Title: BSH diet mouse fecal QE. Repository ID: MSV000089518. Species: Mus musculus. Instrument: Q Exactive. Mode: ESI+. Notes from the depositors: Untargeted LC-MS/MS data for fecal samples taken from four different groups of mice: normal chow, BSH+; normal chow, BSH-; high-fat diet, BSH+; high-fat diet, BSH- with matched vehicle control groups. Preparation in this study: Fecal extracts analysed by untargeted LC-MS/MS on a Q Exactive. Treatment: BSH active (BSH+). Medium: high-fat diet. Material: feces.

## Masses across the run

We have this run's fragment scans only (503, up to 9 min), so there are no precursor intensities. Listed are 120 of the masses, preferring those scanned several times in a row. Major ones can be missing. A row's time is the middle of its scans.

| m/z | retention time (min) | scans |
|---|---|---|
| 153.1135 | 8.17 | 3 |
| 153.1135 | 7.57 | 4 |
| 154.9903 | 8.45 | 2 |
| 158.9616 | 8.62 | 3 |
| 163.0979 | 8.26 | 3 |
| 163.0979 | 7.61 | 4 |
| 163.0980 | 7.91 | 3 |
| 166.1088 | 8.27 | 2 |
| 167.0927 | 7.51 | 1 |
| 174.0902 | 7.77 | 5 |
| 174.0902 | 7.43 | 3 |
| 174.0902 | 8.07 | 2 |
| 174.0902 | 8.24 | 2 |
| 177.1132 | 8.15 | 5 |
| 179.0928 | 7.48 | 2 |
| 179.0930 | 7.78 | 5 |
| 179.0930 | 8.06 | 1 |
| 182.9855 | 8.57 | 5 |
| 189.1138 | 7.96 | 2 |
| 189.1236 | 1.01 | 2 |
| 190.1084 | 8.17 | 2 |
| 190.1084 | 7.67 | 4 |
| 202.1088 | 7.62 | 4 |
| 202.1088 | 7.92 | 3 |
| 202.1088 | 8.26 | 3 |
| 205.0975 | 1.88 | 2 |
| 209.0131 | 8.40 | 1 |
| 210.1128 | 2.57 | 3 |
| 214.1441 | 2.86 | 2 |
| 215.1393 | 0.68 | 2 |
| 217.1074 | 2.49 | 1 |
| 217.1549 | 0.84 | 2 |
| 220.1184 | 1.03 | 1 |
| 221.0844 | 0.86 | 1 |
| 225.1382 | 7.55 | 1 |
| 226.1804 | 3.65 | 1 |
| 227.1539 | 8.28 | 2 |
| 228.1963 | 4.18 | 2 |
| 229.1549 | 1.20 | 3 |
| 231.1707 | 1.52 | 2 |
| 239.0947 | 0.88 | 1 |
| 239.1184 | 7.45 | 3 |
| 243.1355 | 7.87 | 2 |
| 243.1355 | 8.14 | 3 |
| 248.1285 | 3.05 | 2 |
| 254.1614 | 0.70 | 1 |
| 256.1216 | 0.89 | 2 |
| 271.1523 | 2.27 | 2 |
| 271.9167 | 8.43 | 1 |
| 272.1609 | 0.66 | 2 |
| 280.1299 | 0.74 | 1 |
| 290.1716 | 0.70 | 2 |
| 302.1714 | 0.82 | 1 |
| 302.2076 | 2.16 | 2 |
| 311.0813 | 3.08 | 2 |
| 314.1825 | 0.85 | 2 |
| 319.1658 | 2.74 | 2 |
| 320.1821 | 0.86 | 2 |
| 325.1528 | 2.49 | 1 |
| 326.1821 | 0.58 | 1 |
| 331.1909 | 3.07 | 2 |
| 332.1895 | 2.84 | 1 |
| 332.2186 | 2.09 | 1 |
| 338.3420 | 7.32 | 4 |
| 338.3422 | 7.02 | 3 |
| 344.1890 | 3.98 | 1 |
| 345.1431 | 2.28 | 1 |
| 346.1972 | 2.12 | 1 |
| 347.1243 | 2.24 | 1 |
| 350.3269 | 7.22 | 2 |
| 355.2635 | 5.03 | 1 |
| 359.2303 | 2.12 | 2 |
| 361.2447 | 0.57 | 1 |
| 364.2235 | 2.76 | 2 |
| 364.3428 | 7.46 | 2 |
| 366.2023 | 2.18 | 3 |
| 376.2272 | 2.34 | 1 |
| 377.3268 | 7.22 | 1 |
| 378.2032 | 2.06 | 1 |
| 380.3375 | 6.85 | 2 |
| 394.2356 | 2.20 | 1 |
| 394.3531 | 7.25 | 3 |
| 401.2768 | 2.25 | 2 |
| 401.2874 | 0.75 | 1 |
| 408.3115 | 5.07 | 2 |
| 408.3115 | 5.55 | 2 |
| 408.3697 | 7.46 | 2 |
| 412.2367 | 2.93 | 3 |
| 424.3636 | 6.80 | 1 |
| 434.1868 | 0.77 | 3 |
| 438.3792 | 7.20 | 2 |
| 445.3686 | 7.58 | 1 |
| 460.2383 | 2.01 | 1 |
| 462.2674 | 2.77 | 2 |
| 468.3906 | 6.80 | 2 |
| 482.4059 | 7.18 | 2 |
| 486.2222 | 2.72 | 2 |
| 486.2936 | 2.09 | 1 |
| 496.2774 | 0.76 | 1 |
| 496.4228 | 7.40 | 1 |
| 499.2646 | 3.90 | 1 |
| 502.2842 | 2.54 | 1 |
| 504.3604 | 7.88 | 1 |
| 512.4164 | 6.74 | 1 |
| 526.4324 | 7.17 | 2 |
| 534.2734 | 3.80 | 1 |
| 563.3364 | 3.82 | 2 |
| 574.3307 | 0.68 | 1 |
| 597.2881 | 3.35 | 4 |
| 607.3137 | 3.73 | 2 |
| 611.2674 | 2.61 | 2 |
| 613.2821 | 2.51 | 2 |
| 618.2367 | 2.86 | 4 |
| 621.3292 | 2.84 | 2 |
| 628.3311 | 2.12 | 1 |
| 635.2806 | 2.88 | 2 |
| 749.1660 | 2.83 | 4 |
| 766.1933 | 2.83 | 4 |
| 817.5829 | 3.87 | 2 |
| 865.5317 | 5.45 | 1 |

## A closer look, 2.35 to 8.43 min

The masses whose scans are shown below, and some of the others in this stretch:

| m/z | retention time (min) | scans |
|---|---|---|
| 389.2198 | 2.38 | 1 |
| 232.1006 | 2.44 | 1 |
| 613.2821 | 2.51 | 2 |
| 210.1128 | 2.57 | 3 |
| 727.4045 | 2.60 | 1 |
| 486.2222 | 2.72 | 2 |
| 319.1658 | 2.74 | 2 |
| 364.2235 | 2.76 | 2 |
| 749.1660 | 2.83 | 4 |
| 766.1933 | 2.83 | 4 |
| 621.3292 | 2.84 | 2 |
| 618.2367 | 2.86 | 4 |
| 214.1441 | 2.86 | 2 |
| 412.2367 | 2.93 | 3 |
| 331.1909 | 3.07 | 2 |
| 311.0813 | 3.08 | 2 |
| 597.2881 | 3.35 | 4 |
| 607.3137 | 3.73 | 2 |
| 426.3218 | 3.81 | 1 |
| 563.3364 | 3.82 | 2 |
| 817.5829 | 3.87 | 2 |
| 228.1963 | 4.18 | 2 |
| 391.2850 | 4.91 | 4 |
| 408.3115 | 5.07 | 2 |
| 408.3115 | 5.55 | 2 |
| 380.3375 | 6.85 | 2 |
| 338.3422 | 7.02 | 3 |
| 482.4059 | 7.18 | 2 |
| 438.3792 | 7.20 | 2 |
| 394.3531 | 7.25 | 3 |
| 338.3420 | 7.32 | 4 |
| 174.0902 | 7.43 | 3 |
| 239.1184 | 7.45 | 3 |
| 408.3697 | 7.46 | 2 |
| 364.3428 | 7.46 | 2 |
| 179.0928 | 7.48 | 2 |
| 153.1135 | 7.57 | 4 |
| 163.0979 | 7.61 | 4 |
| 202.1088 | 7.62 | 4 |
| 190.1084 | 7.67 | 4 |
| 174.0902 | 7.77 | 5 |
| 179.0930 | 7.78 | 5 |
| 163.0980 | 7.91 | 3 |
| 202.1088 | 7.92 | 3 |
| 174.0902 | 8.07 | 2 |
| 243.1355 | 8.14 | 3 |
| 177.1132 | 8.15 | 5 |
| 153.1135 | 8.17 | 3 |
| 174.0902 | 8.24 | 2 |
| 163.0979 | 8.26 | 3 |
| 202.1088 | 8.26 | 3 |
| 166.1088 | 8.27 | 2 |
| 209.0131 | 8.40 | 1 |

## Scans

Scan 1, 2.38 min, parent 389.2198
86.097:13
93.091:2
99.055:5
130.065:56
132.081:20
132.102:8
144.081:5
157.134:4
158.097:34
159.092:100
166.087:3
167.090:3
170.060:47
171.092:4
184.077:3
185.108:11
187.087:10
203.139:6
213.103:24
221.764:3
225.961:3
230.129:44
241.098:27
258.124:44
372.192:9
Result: [M+H]+ of C20H28N4O4; a weak lead is CC(C)CC(NC(=O)C(C)NC(=O)C(N)Cc1c[nH]c2ccccc12)C(=O)O or something close to it. (p = 0.52).
Ranked candidates for C20H28N4O4 [M+H]+: CC(C)CC(NC(=O)C(C)NC(=O)C(N)Cc1c[nH]c2ccccc12)C(=O)O 0.15 | CCC(C)C(NC(=O)C(C)NC(=O)C(N)Cc1c[nH]c2ccccc12)C(=O)O 0.08 | something else 0.77
Assigned peaks: 86.097 C5H12N+ | 99.055 C4H7N2O+ | 130.065 C9H8N+ | 132.081 C9H10N+ | 132.102 C6H14NO2+ | 144.081 C10H10N+ | 157.134 C8H17N2O+ | 158.097 C11H12N+ | 159.092 C10H11N2+ | 170.060 C11H8NO+ | 185.108 C12H13N2+ | 187.087 C11H11N2O+ | 203.139 C9H19N2O3+ | 213.103 C13H13N2O+ | 230.129 C13H16N3O+ | 241.098 C14H13N2O2+ | 258.124 C14H16N3O2+ | 372.192 C20H26N3O4+ (loss of NH3)

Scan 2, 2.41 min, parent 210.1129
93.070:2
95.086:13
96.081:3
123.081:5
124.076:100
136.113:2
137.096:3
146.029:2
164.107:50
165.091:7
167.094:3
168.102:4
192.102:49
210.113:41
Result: Ion C11H16NO3+, likely [M+H]+ of C11H15NO3; structure open. (p = 0.78).
Assigned peaks: 95.086 C7H11+ | 123.081 C8H11O+ (loss of C3H5NO2) | 124.076 C7H10NO+ (loss of C4H6O2) | 164.107 C10H14NO+ (loss of CH2O2) | 165.091 C10H13O2+ (loss of CH3NO) | 192.102 C11H14NO2+ (loss of H2O) | 210.113 C11H16NO3+ (precursor)

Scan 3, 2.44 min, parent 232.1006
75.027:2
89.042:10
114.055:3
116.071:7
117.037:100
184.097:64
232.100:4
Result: [M+H]+ of C10H17NO3S, probably 1-(4-methylsulfanylbutanoyl)pyrrolidine-2-carboxylic acid, CSCCCC(=O)N1CCCC1C(=O)O. (p = 0.79). Class: Carboxylic acids and derivatives.
Ranked candidates for C10H17NO3S [M+H]+: 1-(4-methylsulfanylbutanoyl)pyrrolidine-2-carboxylic acid, CSCCCC(=O)N1CCCC1C(=O)O 0.79 | something else 0.21
Assigned peaks: 89.042 C4H9S+ (piece *CCCSC) | 116.071 C5H10NO2+ (piece *N1CCCC1C(=O)O) | 117.037 C5H9OS+ (piece *C(=O)CCCSC) | 184.097 C9H14NO3+ (loss of CH4S) | 232.100 C10H18NO3S+ (precursor)

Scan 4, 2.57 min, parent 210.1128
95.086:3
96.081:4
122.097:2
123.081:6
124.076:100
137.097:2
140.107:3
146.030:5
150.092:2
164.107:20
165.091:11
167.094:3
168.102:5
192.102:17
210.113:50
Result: Ion C11H16NO3+, likely [M+H]+ of C11H15NO3; structure open. (p = 0.79).
Assigned peaks: 123.081 C8H11O+ (loss of C3H5NO2) | 124.076 C7H10NO+ (loss of C4H6O2) | 164.107 C10H14NO+ (loss of CH2O2) | 165.091 C10H13O2+ (loss of CH3NO) | 168.102 C9H14NO2+ (loss of C2H2O) | 192.102 C11H14NO2+ (loss of H2O) | 210.113 C11H16NO3+ (precursor)

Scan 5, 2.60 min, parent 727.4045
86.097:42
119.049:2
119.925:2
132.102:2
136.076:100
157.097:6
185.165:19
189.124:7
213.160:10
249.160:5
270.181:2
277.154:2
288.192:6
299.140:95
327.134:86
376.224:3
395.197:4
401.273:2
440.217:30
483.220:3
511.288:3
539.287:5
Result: Low-mass fragments fit 157.097 C7H13N2O2+, 136.076 C8H10NO+, 86.097 C5H12N+. Often a marker: 136.076 (tyrosine immonium), 86.097 (leucine or isoleucine immonium); isomers are possible. Formula: undetermined. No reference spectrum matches.

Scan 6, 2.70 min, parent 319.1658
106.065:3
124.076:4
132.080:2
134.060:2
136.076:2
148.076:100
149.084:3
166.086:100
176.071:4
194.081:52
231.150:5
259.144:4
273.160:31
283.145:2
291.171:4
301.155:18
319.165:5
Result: Ion formula C17H23N2O4+; adduct and structure open. (p = 1.00).
Assigned peaks: 124.076 C7H10NO+ | 148.076 C9H10NO+ | 166.086 C9H12NO2+ | 176.071 C10H10NO2+ | 194.081 C10H12NO3+ | 231.150 C14H19N2O+ (loss of C3H4O3) | 259.144 C15H19N2O2+ (loss of C2H4O2) | 273.160 C16H21N2O2+ (loss of CH2O2) | 301.155 C17H21N2O3+ (loss of H2O) | 319.165 C17H23N2O4+ (precursor)

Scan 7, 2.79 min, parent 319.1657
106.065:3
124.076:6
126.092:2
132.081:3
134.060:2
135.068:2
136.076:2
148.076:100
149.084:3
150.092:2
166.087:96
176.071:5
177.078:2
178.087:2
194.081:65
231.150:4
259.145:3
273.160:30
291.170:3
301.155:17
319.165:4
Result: Ion formula C17H23N2O4+; adduct and structure open. (p = 1.00).
Assigned peaks: 124.076 C7H10NO+ | 148.076 C9H10NO+ | 166.087 C9H12NO2+ | 176.071 C10H10NO2+ | 194.081 C10H12NO3+ | 231.150 C14H19N2O+ (loss of C3H4O3) | 273.160 C16H21N2O2+ (loss of CH2O2) | 301.155 C17H21N2O3+ (loss of H2O) | 319.165 C17H23N2O4+ (precursor)

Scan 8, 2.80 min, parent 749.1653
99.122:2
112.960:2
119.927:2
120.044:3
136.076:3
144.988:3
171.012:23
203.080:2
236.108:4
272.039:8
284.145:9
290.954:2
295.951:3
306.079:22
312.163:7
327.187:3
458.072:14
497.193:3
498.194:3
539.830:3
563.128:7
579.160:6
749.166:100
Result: [M+H]+ of C37H36N2O9S3. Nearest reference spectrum Acid Blue 9, CCN(Cc1cccc(S(=O)(=O)[O-])c1)c1ccc(C(=C2C=CC(=[N+](CC)Cc3cccc(S(=O)(=O)O)c3)C=C2)c2ccccc2S(=O)(=O)O)cc1; the fit is partial, so an isomer is as likely.
Assigned peaks: 136.076 C8H10NO+ | 171.012 C7H7O3S+ | 236.108 C16H14NO+ | 306.079 C15H16NO4S+ | 312.163 C16H26NO3S+ | 749.166 C37H37N2O9S3+ (precursor)

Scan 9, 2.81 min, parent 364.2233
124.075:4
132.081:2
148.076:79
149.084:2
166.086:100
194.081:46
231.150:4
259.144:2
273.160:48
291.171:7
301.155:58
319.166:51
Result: C19H30N3O4+ fits the precursor's mass; [M+H]+ of C19H29N3O4. Structure not assigned.
Assigned peaks: 148.076 C9H10NO+ | 166.086 C9H12NO2+ | 194.081 C10H12NO3+ | 273.160 C16H21N2O2+ (loss of C3H9NO2) | 291.171 C16H23N2O3+ (loss of C3H7NO) | 301.155 C17H21N2O3+ | 319.166 C17H23N2O4+ (loss of C2H7N)

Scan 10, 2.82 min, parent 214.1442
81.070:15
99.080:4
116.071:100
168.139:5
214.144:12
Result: Ion C11H20NO3+, likely [M+H]+ of C11H19NO3; structure open. (p = 1.00).
Ranked candidates for C11H19NO3 [M+H]+: 1-(4-methylpentanoyl)pyrrolidine-2-carboxylic acid, CC(C)CCC(=O)N1CCCC1C(=O)O (in silico) 0.10 | 1-hexanoylpyrrolidine-2-carboxylic acid, CCCCCC(=O)N1CCCC1C(=O)O 0.04 | something else 0.86
Assigned peaks: 81.070 C6H9+ | 99.080 C6H11O+ | 116.071 C5H10NO2+ (loss of C6H10O) | 168.139 C10H18NO+ (loss of CH2O2) | 214.144 C11H20NO3+ (precursor)

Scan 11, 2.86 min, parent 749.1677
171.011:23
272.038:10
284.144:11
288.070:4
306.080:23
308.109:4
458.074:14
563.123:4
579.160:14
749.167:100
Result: [M]+ of C37H37N2O9S3. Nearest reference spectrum Acid Blue 9, CCN(Cc1cccc(S(=O)(=O)O)c1)c1ccc(C(=C2C=CC(=[N+](CC)Cc3cccc(S(=O)(=O)O)c3)C=C2)c2ccccc2S(=O)(=O)O)cc1; the fit is partial, so an isomer is as likely. (Benzenoids > Benzene and substituted derivatives).
Assigned peaks: 171.011 C7H7O3S+ | 272.038 C14H10NO3S+ | 288.070 C15H14NO3S+ | 306.080 C15H16NO4S+ | 458.074 C22H20NO6S2+ | 563.123 C27H31O7S3+ | 749.167 C37H37N2O9S3+ (precursor)

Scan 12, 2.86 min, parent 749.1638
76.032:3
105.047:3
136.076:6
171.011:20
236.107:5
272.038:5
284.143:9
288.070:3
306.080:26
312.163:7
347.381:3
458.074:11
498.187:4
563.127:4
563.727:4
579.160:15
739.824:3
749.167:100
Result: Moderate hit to Acid Blue 9, CCN(Cc1cccc(S(=O)(=O)[O-])c1)c1ccc(C(=C2C=CC(=[N+](CC)Cc3cccc(S(=O)(=O)O)c3)C=C2)c2ccccc2S(=O)(=O)O)cc1; C37H36N2O9S3 as [M+H]+. The formula is firmer than the structure.
Assigned peaks: 136.076 C8H10NO+ | 171.011 C7H7O3S+ | 236.107 C16H14NO+ | 272.038 C14H10NO3S+ | 284.143 C21H18N+ | 306.080 C15H16NO4S+ | 312.163 C16H26NO3S+ | 458.074 C22H20NO6S2+ | 749.167 C37H37N2O9S3+ (precursor)

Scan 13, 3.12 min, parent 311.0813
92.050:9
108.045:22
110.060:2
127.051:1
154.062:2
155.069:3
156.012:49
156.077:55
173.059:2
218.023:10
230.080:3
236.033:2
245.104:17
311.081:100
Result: C12H14N4O4S, seen as [M+H]+. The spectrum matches Sulfadimethoxine, COc1cc(NS(=O)(=O)c2ccc(N)cc2)nc(OC)n1 (MSI level 2).
Assigned peaks: 92.050 C6H6N+ (piece *c1ccc(N)cc1) | 108.045 C6H6NO+ | 110.060 C6H8NO+ | 127.051 C5H7N2O2+ | 154.062 C6H8N3O2+ (piece *Nc1cc(OC)nc(OC)n1) | 156.012 C6H6NO2S+ (piece *S(=O)(=O)c1ccc(N)cc1) | 156.077 C6H10N3O2+ (piece *Nc1cc(OC)nc(OC)n1) | 218.023 C6H8N3O4S+ (piece *S(=O)(=O)Nc1cc(OC)nc(OC)n1) | 245.104 C12H13N4O2+ (loss of H2O2S) | 311.081 C12H15N4O4S+ (precursor)

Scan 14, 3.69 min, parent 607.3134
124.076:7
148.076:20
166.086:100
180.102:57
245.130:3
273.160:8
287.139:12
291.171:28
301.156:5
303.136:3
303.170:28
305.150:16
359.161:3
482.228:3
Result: Ion C33H43N4O7+, likely [M+H]+ of C33H42N4O7; structure open. (p = 0.94). Class: Tetrapyrroles and derivatives.
Assigned peaks: 124.076 C7H10NO+ | 148.076 C9H10NO+ | 166.086 C9H12NO2+ | 180.102 C10H14NO2+ | 273.160 C16H21N2O2+ | 287.139 C16H19N2O3+ | 291.171 C16H23N2O3+ | 301.156 C17H21N2O3+ | 303.170 C17H23N2O3+ | 305.150 C16H21N2O4+

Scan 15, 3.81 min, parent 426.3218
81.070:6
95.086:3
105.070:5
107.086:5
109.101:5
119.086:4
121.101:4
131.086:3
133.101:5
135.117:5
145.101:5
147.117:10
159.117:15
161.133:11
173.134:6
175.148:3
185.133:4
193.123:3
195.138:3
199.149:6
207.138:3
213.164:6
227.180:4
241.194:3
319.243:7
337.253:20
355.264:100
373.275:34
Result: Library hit: cholic acid; C24H40O5; [M+NH4]+; CC(CCC(=O)O)C1CCC2C3C(O)CC4CC(O)CCC4(C)C3CC(O)C12C. Isomers are not excluded.
Assigned peaks: 81.070 C6H9+ | 95.086 C7H11+ | 105.070 C8H9+ | 107.086 C8H11+ | 109.101 C8H13+ | 119.086 C9H11+ | 121.101 C9H13+ | 131.086 C10H11+ | 133.101 C10H13+ | 135.117 C10H15+ | 145.101 C11H13+ | 147.117 C11H15+ | 159.117 C12H15+ | 161.133 C12H17+ | 173.134 C13H17+ | 175.148 C13H19+ | 185.133 C14H17+ | 199.149 C15H19+ | 207.138 C13H19O2+ | 213.164 C16H21+ | 227.180 C17H23+ | 337.253 C24H33O+ | 355.264 C24H35O2+ | 373.275 C24H37O3+ (loss of 2 H2O + NH3)

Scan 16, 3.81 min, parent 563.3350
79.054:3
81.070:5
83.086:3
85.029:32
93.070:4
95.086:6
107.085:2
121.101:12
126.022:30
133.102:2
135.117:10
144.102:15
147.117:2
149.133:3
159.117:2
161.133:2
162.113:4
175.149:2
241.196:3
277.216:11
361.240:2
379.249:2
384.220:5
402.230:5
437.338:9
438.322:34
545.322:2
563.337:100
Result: Ion C27H51N2O8S+, likely [M+H]+ of C27H50N2O8S; structure open. (p = 0.93).
Ranked candidates for C27H50N2O8S [M+H]+: C[N+](C)(C)CC(CC(=O)[O-])OC(=O)CCCCCCCC=CCCCCCCCC(=O)NCCS(=O)(=O)O (in silico) 0.19 | something else 0.81
Assigned peaks: 79.054 C6H7+ | 81.070 C6H9+ | 83.086 C6H11+ | 85.029 C4H5O2+ | 93.070 C7H9+ | 95.086 C7H11+ | 107.085 C8H11+ | 121.101 C9H13+ | 126.022 C2H8NO3S+ | 133.102 C10H13+ | 135.117 C10H15+ | 144.102 C7H14NO2+ | 147.117 C11H15+ | 149.133 C11H17+ | 159.117 C12H15+ | 161.133 C12H17+ | 162.113 C7H16NO3+ | 175.149 C13H19+ | 241.196 C18H25+ | 277.216 C18H29O2+ | 379.249 C22H35O5+ | 384.220 C20H34NO4S+ | 402.230 C20H36NO5S+ | 437.338 C25H45N2O4+ | 438.322 C25H44NO5+ | 563.337 C27H51N2O8S+ (precursor)

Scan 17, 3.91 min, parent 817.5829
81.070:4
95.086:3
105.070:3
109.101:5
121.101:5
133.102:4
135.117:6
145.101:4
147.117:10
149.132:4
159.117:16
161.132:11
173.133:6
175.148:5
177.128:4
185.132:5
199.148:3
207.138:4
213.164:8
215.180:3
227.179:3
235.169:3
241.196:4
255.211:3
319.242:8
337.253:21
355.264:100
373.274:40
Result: Comes out with scan 15, and together they fit one molecule, C24H40O5, as [M+NH4]+ there and [2M+H]+ here. That would make the ion C48H81O10+.
Assigned peaks: 81.070 C6H9+ | 109.101 C8H13+ | 121.101 C9H13+ | 133.102 C10H13+ | 135.117 C10H15+ | 147.117 C11H15+ | 149.132 C11H17+ | 159.117 C12H15+ | 161.132 C12H17+ | 173.133 C13H17+ | 175.148 C13H19+ | 185.132 C14H17+ | 207.138 C13H19O2+ | 213.164 C16H21+ | 319.242 C24H31+ | 337.253 C24H33O+ | 355.264 C24H35O2+ | 373.274 C24H37O3+

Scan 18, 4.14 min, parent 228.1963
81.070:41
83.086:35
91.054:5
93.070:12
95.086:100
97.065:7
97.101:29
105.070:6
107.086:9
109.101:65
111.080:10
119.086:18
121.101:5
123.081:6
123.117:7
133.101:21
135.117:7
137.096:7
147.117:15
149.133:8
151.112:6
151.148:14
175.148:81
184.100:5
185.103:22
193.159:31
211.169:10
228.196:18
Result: Ion formula C13H26NO2+; adduct and structure open. (p = 1.00). Class: Fatty Acyls.
Assigned peaks: 81.070 C6H9+ | 83.086 C6H11+ | 91.054 C7H7+ | 93.070 C7H9+ | 95.086 C7H11+ | 97.065 C6H9O+ | 97.101 C7H13+ | 105.070 C8H9+ | 107.086 C8H11+ | 109.101 C8H13+ | 111.080 C7H11O+ | 119.086 C9H11+ | 121.101 C9H13+ | 123.081 C8H11O+ | 123.117 C9H15+ | 133.101 C10H13+ | 135.117 C10H15+ | 147.117 C11H15+ | 149.133 C11H17+ | 151.112 C10H15O+ | 151.148 C11H19+ (loss of C2H7NO2) | 175.148 C13H19+ (loss of 2 H2O + NH3) | 193.159 C13H21O+ (loss of H2O + NH3) | 211.169 C13H23O2+ (loss of NH3) | 228.196 C13H26NO2+ (precursor)

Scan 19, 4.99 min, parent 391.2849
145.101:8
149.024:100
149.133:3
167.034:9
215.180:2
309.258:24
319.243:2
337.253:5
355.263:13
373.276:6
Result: Tentative: 12-Ketolithocholic acid (C24H38O4, [M+H]+), CC(CCC(=O)O)C1CCC2C3CCC4CC(O)CCC4(C)C3CC(=O)C12C, or a close isomer.
Assigned peaks: 145.101 C11H13+ | 149.024 C8H5O3+ | 149.133 C11H17+ | 167.034 C8H7O4+ | 215.180 C16H23+ | 309.258 C23H33+ | 319.243 C24H31+ | 337.253 C24H33O+ (loss of 3 H2O) | 355.263 C24H35O2+ (loss of 2 H2O)

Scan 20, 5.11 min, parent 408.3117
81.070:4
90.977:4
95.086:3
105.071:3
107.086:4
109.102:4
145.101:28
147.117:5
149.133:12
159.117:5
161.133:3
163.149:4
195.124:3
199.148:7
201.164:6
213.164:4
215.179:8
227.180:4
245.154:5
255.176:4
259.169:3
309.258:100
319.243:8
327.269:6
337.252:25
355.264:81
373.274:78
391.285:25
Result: Formula C24H38O4, ion [M+NH4]+. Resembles 12-Ketolithocholic acid (CC(CCC(=O)O)C1CCC2C3CCC4CC(O)CCC4(C)C3CC(=O)C12C) but not peak for peak; possibly an isomer. Class: Lipids and lipid-like molecules > Steroids and steroid derivatives.
Assigned peaks: 107.086 C8H11+ | 109.102 C8H13+ | 309.258 C23H33+ | 337.252 C24H33O+ | 355.264 C24H35O2+ (loss of 2 H2O + NH3) | 373.274 C24H37O3+ (loss of H2O + NH3) | 391.285 C24H39O4+ (loss of NH3)

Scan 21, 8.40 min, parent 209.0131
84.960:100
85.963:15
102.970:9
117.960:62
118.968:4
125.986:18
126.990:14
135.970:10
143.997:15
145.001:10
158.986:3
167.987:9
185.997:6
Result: Likely inorganic or metal-containing ion. (p = 0.80)

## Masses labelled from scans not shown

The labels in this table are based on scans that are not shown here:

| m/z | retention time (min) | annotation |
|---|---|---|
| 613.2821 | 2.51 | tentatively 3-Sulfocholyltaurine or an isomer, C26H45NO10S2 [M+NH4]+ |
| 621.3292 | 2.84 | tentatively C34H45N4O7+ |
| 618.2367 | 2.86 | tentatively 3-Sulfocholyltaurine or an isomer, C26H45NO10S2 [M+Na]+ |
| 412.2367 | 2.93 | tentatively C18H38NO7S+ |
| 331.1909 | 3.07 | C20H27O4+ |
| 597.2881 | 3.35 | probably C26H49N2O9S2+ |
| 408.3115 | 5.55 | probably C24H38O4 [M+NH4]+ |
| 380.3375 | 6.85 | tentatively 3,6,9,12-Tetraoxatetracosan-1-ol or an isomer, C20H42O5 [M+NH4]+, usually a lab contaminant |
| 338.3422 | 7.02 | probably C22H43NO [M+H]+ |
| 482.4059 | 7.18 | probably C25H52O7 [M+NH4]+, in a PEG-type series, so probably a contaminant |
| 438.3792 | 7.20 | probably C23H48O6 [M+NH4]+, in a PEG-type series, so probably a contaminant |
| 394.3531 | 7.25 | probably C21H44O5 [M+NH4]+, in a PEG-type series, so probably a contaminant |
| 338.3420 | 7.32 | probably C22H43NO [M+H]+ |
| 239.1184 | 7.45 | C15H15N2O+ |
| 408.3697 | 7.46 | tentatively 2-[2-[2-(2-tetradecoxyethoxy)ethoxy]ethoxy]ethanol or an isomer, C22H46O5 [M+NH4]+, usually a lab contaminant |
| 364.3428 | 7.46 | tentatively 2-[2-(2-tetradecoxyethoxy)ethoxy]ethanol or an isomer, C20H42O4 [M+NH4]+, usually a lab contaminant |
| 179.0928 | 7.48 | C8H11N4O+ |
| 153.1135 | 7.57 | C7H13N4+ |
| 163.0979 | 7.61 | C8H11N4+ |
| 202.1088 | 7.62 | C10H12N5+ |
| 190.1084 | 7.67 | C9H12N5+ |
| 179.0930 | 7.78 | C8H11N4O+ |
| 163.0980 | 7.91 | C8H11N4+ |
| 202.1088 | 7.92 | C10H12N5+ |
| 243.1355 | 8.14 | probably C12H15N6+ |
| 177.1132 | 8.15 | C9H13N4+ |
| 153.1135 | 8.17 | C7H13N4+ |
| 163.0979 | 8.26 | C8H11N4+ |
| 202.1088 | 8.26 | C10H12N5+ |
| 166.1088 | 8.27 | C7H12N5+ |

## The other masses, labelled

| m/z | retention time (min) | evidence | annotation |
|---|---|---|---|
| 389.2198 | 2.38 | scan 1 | tentatively CC(C)CC(NC(=O)C(C)NC(=O)C(N)Cc1c[nH]c2ccccc12)C(=O)O or an isomer, C20H28N4O4 [M+H]+ |
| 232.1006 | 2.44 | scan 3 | likely 1-(4-methylsulfanylbutanoyl)pyrrolidine-2-carboxylic acid, C10H17NO3S [M+H]+ |
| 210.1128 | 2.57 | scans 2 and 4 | probably C11H15NO3 [M+H]+ |
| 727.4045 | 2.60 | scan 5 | unknown |
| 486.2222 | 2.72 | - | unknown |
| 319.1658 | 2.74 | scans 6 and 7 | C17H23N2O4+ |
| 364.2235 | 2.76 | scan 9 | probably C19H29N3O4 [M+H]+ |
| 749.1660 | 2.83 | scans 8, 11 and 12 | tentatively Acid Blue 9 or an isomer, C37H36N2O9S3 [M+H]+, usually a lab contaminant |
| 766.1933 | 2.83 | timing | probably [M+NH4]+ of the molecule that gives 749.1660 (tentatively Acid Blue 9 or an isomer), usually a lab contaminant |
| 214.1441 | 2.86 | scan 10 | probably C11H19NO3 [M+H]+ |
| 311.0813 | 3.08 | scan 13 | putatively Sulfadimethoxine, C12H14N4O4S [M+H]+, often an added standard |
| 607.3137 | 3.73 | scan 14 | probably C33H42N4O7 [M+H]+ |
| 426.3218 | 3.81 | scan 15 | putatively cholic acid, C24H40O5 [M+NH4]+ |
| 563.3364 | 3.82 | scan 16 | probably C27H50N2O8S [M+H]+ |
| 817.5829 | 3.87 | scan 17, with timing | probably [2M+H]+ of the molecule that gives 426.3218 (putatively cholic acid) |
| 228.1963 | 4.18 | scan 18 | C13H26NO2+ |
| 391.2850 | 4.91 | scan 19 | tentatively 12-Ketolithocholic acid or an isomer, C24H38O4 [M+H]+ |
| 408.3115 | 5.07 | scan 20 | tentatively 12-Ketolithocholic acid or an isomer, C24H38O4 [M+NH4]+ |
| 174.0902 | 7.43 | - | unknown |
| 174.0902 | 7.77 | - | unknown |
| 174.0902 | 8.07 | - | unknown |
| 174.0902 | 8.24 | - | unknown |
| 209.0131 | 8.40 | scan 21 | probably an inorganic or metal-containing ion |

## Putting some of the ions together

- At 2.83 min, 2 masses probably come from one molecule, tentatively Acid Blue 9 or an isomer (C37H36N2O9S3), usually a lab contaminant: 749.1660 [M+H]+ and 766.1933 [M+NH4]+.
- At 3.81 min, 2 masses probably come from one molecule, putatively cholic acid (C24H40O5): 426.3218 [M+NH4]+ and 817.5829 [2M+H]+.